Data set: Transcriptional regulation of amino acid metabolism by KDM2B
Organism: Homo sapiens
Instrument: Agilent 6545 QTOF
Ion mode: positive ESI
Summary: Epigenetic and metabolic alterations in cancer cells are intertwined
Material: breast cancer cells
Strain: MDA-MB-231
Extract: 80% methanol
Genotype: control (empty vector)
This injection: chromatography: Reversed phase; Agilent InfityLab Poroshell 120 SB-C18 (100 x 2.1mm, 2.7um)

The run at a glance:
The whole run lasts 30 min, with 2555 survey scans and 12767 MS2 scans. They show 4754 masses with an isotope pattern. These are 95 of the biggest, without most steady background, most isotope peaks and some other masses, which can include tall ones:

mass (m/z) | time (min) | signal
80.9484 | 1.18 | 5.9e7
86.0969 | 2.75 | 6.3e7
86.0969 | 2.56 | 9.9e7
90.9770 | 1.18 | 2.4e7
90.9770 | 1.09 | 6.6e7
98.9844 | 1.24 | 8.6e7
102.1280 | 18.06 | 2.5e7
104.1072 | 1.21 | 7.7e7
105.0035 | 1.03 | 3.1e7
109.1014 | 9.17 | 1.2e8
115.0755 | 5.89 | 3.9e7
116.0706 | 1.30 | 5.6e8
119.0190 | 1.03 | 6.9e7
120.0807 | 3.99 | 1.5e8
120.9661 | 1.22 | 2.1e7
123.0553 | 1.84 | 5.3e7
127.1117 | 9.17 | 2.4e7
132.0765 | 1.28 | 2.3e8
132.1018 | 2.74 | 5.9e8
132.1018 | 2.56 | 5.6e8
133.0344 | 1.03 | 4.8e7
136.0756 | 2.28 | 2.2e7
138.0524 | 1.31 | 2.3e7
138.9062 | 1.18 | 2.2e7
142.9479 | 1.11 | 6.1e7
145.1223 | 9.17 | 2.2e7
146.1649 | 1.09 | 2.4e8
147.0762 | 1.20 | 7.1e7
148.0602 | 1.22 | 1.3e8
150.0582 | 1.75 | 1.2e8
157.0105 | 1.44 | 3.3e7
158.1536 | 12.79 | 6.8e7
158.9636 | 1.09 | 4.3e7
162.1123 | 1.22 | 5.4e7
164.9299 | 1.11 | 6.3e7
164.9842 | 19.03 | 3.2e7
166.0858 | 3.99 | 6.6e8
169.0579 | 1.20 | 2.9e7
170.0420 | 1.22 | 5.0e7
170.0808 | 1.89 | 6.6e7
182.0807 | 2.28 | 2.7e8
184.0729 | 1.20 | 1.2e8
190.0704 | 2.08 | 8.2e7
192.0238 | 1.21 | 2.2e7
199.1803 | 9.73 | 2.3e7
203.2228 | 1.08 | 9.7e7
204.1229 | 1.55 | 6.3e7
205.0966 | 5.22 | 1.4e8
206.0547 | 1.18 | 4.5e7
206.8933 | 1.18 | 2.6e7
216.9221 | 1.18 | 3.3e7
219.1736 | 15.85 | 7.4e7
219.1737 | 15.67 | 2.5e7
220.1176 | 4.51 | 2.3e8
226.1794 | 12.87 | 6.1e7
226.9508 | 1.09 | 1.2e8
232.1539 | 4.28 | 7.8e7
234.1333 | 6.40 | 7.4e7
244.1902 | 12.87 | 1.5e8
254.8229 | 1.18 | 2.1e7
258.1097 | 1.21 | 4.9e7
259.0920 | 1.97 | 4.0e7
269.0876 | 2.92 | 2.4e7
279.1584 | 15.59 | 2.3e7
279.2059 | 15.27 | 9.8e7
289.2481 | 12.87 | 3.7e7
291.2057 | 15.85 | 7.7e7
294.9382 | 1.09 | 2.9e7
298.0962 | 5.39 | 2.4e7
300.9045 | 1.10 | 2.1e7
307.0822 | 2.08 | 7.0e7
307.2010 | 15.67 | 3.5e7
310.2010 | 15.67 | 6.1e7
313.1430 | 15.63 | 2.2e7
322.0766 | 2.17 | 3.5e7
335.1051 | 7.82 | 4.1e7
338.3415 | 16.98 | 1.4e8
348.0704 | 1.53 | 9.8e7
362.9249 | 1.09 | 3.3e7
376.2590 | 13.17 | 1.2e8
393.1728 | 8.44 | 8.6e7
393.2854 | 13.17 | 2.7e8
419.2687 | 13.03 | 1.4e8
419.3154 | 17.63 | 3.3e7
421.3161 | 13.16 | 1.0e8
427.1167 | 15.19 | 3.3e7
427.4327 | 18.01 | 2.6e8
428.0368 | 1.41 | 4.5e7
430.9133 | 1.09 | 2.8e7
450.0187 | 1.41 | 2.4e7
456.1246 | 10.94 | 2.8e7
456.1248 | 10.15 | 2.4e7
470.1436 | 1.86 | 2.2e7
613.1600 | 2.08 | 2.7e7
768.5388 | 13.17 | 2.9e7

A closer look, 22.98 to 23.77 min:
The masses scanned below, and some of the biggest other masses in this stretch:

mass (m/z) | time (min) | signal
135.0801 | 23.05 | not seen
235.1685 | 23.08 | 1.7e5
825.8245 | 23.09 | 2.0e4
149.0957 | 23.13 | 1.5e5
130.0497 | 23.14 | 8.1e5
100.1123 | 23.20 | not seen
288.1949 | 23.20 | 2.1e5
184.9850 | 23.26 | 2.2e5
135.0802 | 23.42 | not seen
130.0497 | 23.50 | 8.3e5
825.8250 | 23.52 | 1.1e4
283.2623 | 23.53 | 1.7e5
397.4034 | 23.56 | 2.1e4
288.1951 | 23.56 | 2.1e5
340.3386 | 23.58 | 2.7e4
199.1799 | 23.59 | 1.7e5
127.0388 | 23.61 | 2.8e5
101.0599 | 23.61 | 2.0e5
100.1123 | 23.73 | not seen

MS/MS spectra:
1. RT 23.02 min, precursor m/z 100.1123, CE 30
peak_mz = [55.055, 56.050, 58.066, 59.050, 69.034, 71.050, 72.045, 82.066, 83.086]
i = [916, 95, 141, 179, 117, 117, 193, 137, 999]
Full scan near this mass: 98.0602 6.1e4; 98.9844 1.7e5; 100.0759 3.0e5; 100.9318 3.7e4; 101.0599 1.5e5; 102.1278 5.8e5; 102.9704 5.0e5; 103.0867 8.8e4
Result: Likely formula C6H13N ([M+H]+, ion C6H14N+). (p = 0.94).
Candidates for C6H13N [M+H]+, with the chance of each: Cyclohexylamine, NC1CCCCC1: 0.42; something else: 0.58
Peaks: 83.086: C6H11+ loss of NH3; 58.066: C3H8N+ loss of C3H6; 56.050: C3H6N+ loss of C3H8; 55.055: C4H7+ loss of C2H7N

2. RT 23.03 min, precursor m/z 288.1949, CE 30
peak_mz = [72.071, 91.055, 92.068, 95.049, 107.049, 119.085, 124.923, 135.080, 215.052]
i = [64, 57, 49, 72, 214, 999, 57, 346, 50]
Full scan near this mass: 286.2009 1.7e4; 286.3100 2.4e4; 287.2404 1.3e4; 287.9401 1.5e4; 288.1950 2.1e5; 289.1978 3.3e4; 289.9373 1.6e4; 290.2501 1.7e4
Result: Likely formula C18H22O2 ([M+NH4]+, ion C18H26NO2+). (p = 0.97).
Candidates for C18H22O2 [M+NH4]+, with the chance of each: Dicumyl peroxide, CC(C)(OOC(C)(C)c1ccccc1)c1ccccc1: 0.10; something else: 0.90
Peaks: 135.080: C9H11O+; 119.085: C9H11+; 107.049: C7H7O+; 95.049: C6H7O+; 91.055: C7H7+

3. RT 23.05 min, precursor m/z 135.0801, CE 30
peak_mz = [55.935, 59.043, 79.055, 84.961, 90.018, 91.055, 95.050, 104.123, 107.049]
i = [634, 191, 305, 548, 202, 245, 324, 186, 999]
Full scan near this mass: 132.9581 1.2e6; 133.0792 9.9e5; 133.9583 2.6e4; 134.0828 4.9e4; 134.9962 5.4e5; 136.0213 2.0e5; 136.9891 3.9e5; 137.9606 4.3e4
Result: The ion is C9H11O+. (p = 1.00).
Peaks: 107.049: C7H7O+ loss of C2H4; 95.050: C6H7O+ loss of C3H4; 91.055: C7H7+ loss of C2H4O; 79.055: C6H7+ loss of C3H4O

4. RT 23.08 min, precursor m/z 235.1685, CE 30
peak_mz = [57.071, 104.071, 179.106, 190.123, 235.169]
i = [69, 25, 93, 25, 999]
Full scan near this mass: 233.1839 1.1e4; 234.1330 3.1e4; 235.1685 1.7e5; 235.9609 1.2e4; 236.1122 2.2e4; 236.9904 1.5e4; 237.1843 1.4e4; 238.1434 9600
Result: Tentative composition C15H23O2+.

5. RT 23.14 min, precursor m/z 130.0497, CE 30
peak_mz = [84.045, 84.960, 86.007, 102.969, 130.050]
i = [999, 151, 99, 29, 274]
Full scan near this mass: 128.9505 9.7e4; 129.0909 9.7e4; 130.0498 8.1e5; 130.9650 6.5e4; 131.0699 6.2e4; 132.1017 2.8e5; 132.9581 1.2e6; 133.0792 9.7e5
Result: The ion is C5H8NO3+. (p = 0.99).
Peaks: 130.050: C5H8NO3+ precursor; 84.045: C4H6NO+ loss of CH2O2

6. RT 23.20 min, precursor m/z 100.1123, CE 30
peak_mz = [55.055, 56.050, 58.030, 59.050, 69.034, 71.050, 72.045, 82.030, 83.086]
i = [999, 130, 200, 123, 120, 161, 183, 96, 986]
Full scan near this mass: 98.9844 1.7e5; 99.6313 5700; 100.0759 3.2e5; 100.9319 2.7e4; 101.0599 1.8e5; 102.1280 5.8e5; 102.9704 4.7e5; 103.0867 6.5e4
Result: Likely formula C6H13N ([M+H]+, ion C6H14N+). (p = 0.96).
Candidates for C6H13N [M+H]+, with the chance of each: Cyclohexylamine, NC1CCCCC1: 0.43; something else: 0.57
Peaks: 83.086: C6H11+ loss of NH3; 56.050: C3H6N+ loss of C3H8; 55.055: C4H7+ loss of C2H7N

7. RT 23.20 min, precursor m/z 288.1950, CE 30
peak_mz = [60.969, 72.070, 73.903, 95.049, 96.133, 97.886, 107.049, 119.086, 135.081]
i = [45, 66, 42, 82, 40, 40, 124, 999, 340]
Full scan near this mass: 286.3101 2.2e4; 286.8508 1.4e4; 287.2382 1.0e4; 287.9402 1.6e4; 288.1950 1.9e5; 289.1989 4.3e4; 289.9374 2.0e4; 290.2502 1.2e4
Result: The ion is C18H26NO2+. (p = 1.00).
Peaks: 135.081: C9H11O+; 119.086: C9H11+; 107.049: C7H7O+; 95.049: C6H7O+

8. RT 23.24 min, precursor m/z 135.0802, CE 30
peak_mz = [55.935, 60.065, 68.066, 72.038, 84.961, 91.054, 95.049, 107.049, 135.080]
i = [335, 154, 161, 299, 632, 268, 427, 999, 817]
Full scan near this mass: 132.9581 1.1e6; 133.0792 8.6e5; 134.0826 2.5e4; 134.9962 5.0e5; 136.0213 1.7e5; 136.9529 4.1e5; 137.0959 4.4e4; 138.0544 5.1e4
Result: The ion is C9H11O+. (p = 1.00).
Peaks: 135.080: C9H11O+ precursor; 107.049: C7H7O+ loss of C2H4; 95.049: C6H7O+ loss of C3H4; 91.054: C7H7+ loss of C2H4O

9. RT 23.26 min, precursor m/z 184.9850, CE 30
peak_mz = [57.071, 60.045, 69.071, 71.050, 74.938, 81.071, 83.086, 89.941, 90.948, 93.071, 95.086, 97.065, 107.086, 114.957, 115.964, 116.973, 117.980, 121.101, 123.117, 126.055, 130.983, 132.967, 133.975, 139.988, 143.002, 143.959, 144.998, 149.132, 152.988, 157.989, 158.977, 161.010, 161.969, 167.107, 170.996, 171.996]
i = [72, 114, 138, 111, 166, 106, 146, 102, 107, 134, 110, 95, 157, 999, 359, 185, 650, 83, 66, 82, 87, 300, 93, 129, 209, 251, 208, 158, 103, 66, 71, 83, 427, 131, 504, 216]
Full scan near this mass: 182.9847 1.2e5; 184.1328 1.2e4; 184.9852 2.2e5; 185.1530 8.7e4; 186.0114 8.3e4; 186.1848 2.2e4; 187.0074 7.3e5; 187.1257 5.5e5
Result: Likely inorganic or metal-containing ion. (p = 0.80)

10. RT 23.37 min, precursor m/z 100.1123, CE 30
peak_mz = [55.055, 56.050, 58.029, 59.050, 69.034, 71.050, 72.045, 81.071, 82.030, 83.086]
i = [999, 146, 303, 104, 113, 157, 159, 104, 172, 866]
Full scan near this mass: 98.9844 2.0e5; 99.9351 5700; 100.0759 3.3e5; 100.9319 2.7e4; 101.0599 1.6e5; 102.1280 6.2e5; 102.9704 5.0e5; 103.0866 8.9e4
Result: Likely formula C6H13N ([M+H]+, ion C6H14N+). (p = 0.96).
Candidates for C6H13N [M+H]+, with the chance of each: Cyclohexylamine, NC1CCCCC1: 0.43; something else: 0.57
Peaks: 83.086: C6H11+ loss of NH3; 56.050: C3H6N+ loss of C3H8; 55.055: C4H7+ loss of C2H7N

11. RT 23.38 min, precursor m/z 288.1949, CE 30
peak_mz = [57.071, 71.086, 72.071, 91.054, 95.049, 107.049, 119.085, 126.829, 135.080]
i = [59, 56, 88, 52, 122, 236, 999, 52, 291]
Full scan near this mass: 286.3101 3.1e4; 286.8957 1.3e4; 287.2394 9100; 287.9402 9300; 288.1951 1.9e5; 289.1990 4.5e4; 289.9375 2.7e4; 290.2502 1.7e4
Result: Likely formula C18H22O2 ([M+NH4]+, ion C18H26NO2+). (p = 0.97).
Candidates for C18H22O2 [M+NH4]+, with the chance of each: Dicumyl peroxide, CC(C)(OOC(C)(C)c1ccccc1)c1ccccc1: 0.10; something else: 0.90
Peaks: 119.085: C9H11+; 107.049: C7H7O+; 95.049: C6H7O+; 91.054: C7H7+; 71.086: C5H11+; 57.071: C4H9+

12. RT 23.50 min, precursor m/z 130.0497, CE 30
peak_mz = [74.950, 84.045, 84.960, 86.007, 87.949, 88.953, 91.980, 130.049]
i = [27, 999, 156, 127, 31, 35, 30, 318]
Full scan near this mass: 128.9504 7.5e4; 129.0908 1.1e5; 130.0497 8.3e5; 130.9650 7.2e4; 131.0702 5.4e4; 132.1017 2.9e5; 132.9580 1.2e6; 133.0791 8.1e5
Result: The ion is C5H8NO3+. (p = 0.99). Likely class: Carboxylic acids and derivatives.
Peaks: 130.049: C5H8NO3+ precursor; 84.045: C4H6NO+ loss of CH2O2

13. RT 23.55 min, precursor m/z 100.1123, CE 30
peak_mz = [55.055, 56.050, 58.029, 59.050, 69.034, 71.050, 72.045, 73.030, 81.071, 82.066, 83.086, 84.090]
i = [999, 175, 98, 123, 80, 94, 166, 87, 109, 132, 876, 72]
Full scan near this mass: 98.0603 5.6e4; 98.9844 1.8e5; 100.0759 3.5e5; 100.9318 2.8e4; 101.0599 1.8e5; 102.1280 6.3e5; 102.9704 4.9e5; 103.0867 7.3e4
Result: Likely formula C6H13N ([M+H]+, ion C6H14N+). (p = 0.94).
Candidates for C6H13N [M+H]+, with the chance of each: Cyclohexylamine, NC1CCCCC1: 0.42; something else: 0.58
Peaks: 83.086: C6H11+ loss of NH3; 56.050: C3H6N+ loss of C3H8; 55.055: C4H7+ loss of C2H7N

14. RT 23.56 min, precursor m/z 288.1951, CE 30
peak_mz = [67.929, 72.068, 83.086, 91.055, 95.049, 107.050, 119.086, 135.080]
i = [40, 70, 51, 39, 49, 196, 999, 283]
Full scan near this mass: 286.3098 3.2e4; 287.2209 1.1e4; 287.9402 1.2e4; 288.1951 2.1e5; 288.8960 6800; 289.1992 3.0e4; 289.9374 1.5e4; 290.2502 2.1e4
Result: Likely formula C18H22O2 ([M+NH4]+, ion C18H26NO2+). (p = 0.98).
Candidates for C18H22O2 [M+NH4]+, with the chance of each: Dicumyl peroxide, CC(C)(OOC(C)(C)c1ccccc1)c1ccccc1: 0.10; something else: 0.90
Peaks: 135.080: C9H11O+; 119.086: C9H11+; 107.050: C7H7O+; 95.049: C6H7O+; 83.086: C6H11+

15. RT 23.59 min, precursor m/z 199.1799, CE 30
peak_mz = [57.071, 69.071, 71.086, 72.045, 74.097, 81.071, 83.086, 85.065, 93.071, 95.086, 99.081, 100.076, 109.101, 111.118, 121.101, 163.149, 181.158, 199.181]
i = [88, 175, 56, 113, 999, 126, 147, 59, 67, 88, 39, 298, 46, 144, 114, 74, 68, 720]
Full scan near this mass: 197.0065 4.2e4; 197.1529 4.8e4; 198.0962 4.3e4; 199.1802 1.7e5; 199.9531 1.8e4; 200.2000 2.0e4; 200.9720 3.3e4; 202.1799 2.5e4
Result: Likely formula C11H22N2O ([M+H]+, ion C11H23N2O+). (p = 0.96).
Candidates for C11H22N2O [M+H]+, with the chance of each: 3-cyclohexyl-1,1-diethylurea, CCN(CC)C(=O)NC1CCCCC1: 0.26; something else: 0.74
Peaks: 199.181: C11H23N2O+ precursor; 121.101: C9H13+; 111.118: C8H15+ loss of C3H8N2O; 109.101: C8H13+ loss of C3H10N2O; 100.076: C5H10NO+ loss of C6H13N; 95.086: C7H11+; 93.071: C7H9+; 85.065: C5H9O+; 83.086: C6H11+; 81.071: C6H9+; 74.097: C4H12N+; 72.045: C3H6NO+; 71.086: C5H11+; 69.071: C5H9+; 57.071: C4H9+

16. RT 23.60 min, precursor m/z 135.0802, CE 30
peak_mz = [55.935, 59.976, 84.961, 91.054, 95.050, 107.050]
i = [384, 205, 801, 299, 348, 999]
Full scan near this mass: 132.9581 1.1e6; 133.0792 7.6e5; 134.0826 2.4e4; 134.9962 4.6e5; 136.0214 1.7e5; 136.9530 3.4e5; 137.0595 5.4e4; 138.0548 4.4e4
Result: The ion is C9H11O+. (p = 1.00).
Peaks: 107.050: C7H7O+ loss of C2H4; 95.050: C6H7O+ loss of C3H4; 91.054: C7H7+ loss of C2H4O

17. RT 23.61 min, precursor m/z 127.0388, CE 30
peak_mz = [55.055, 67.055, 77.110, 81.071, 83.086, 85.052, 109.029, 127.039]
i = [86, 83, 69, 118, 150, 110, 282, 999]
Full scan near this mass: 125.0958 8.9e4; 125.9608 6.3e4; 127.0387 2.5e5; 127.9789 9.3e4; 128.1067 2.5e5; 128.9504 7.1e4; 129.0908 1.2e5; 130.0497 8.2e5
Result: The ion is C6H7O3+. (p = 0.96).
Peaks: 127.039: C6H7O3+ precursor; 109.029: C6H5O2+ loss of H2O; 55.055: C4H7+ loss of C2O3

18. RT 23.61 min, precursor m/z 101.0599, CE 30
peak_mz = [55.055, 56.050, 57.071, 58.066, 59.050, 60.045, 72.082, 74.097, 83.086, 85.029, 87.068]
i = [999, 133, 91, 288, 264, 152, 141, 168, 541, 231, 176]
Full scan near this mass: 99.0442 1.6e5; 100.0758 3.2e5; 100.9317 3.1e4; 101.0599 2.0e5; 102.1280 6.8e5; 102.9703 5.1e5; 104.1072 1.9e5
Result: Tentative composition C5H9O2+. The call may need more than this one scan.

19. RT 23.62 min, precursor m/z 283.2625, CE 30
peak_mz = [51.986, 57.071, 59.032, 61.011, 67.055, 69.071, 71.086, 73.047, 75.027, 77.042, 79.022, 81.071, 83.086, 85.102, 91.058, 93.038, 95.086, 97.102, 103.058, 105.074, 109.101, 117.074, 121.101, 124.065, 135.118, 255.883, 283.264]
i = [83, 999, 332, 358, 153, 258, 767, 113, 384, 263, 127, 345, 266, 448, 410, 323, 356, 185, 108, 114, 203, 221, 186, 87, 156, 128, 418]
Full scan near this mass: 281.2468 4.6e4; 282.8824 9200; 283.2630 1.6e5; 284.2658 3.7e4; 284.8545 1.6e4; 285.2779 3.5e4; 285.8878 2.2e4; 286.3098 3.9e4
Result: The ion is C18H35O2+. (p = 0.99).
Peaks: 283.264: C18H35O2+ precursor; 135.118: C10H15+; 121.101: C9H13+; 109.101: C8H13+; 97.102: C7H13+; 95.086: C7H11+; 85.102: C6H13+; 83.086: C6H11+; 81.071: C6H9+; 71.086: C5H11+; 69.071: C5H9+; 67.055: C5H7+; 57.071: C4H9+

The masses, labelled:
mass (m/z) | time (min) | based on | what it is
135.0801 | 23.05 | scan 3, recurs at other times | C9H11O+ (not in the survey scan, so doubtful) (perhaps background, or a peak's tail)
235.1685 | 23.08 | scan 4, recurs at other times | tentatively C15H23O2+ (perhaps background, or a peak's tail)
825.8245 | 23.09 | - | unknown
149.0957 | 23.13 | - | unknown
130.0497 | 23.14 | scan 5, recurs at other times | C5H8NO3+ (perhaps background, or a peak's tail)
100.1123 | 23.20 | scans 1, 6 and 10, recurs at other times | probably C6H13N [M+H]+ (not in the survey scan, so doubtful) (perhaps background, or a peak's tail)
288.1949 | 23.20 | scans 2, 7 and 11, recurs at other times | probably C18H22O2 [M+NH4]+ (perhaps background, or a peak's tail)
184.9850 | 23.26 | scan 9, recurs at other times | probably an inorganic or metal-containing ion (perhaps background, or a peak's tail)
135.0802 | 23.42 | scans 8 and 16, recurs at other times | C9H11O+ (not in the survey scan, so doubtful) (perhaps background, or a peak's tail)
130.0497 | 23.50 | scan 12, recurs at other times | C5H8NO3+ (perhaps background, or a peak's tail)
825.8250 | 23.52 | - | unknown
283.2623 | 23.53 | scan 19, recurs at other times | C18H35O2+ (perhaps background, or a peak's tail)
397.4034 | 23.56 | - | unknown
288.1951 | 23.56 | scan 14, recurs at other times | probably C18H22O2 [M+NH4]+ (perhaps background, or a peak's tail)
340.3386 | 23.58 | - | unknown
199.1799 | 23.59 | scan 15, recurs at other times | probably C11H22N2O [M+H]+ (perhaps background, or a peak's tail)
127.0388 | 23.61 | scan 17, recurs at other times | C6H7O3+ (perhaps background, or a peak's tail)
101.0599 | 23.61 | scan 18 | tentatively C5H9O2+
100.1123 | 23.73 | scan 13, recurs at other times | probably C6H13N [M+H]+ (not in the survey scan, so doubtful) (perhaps background, or a peak's tail)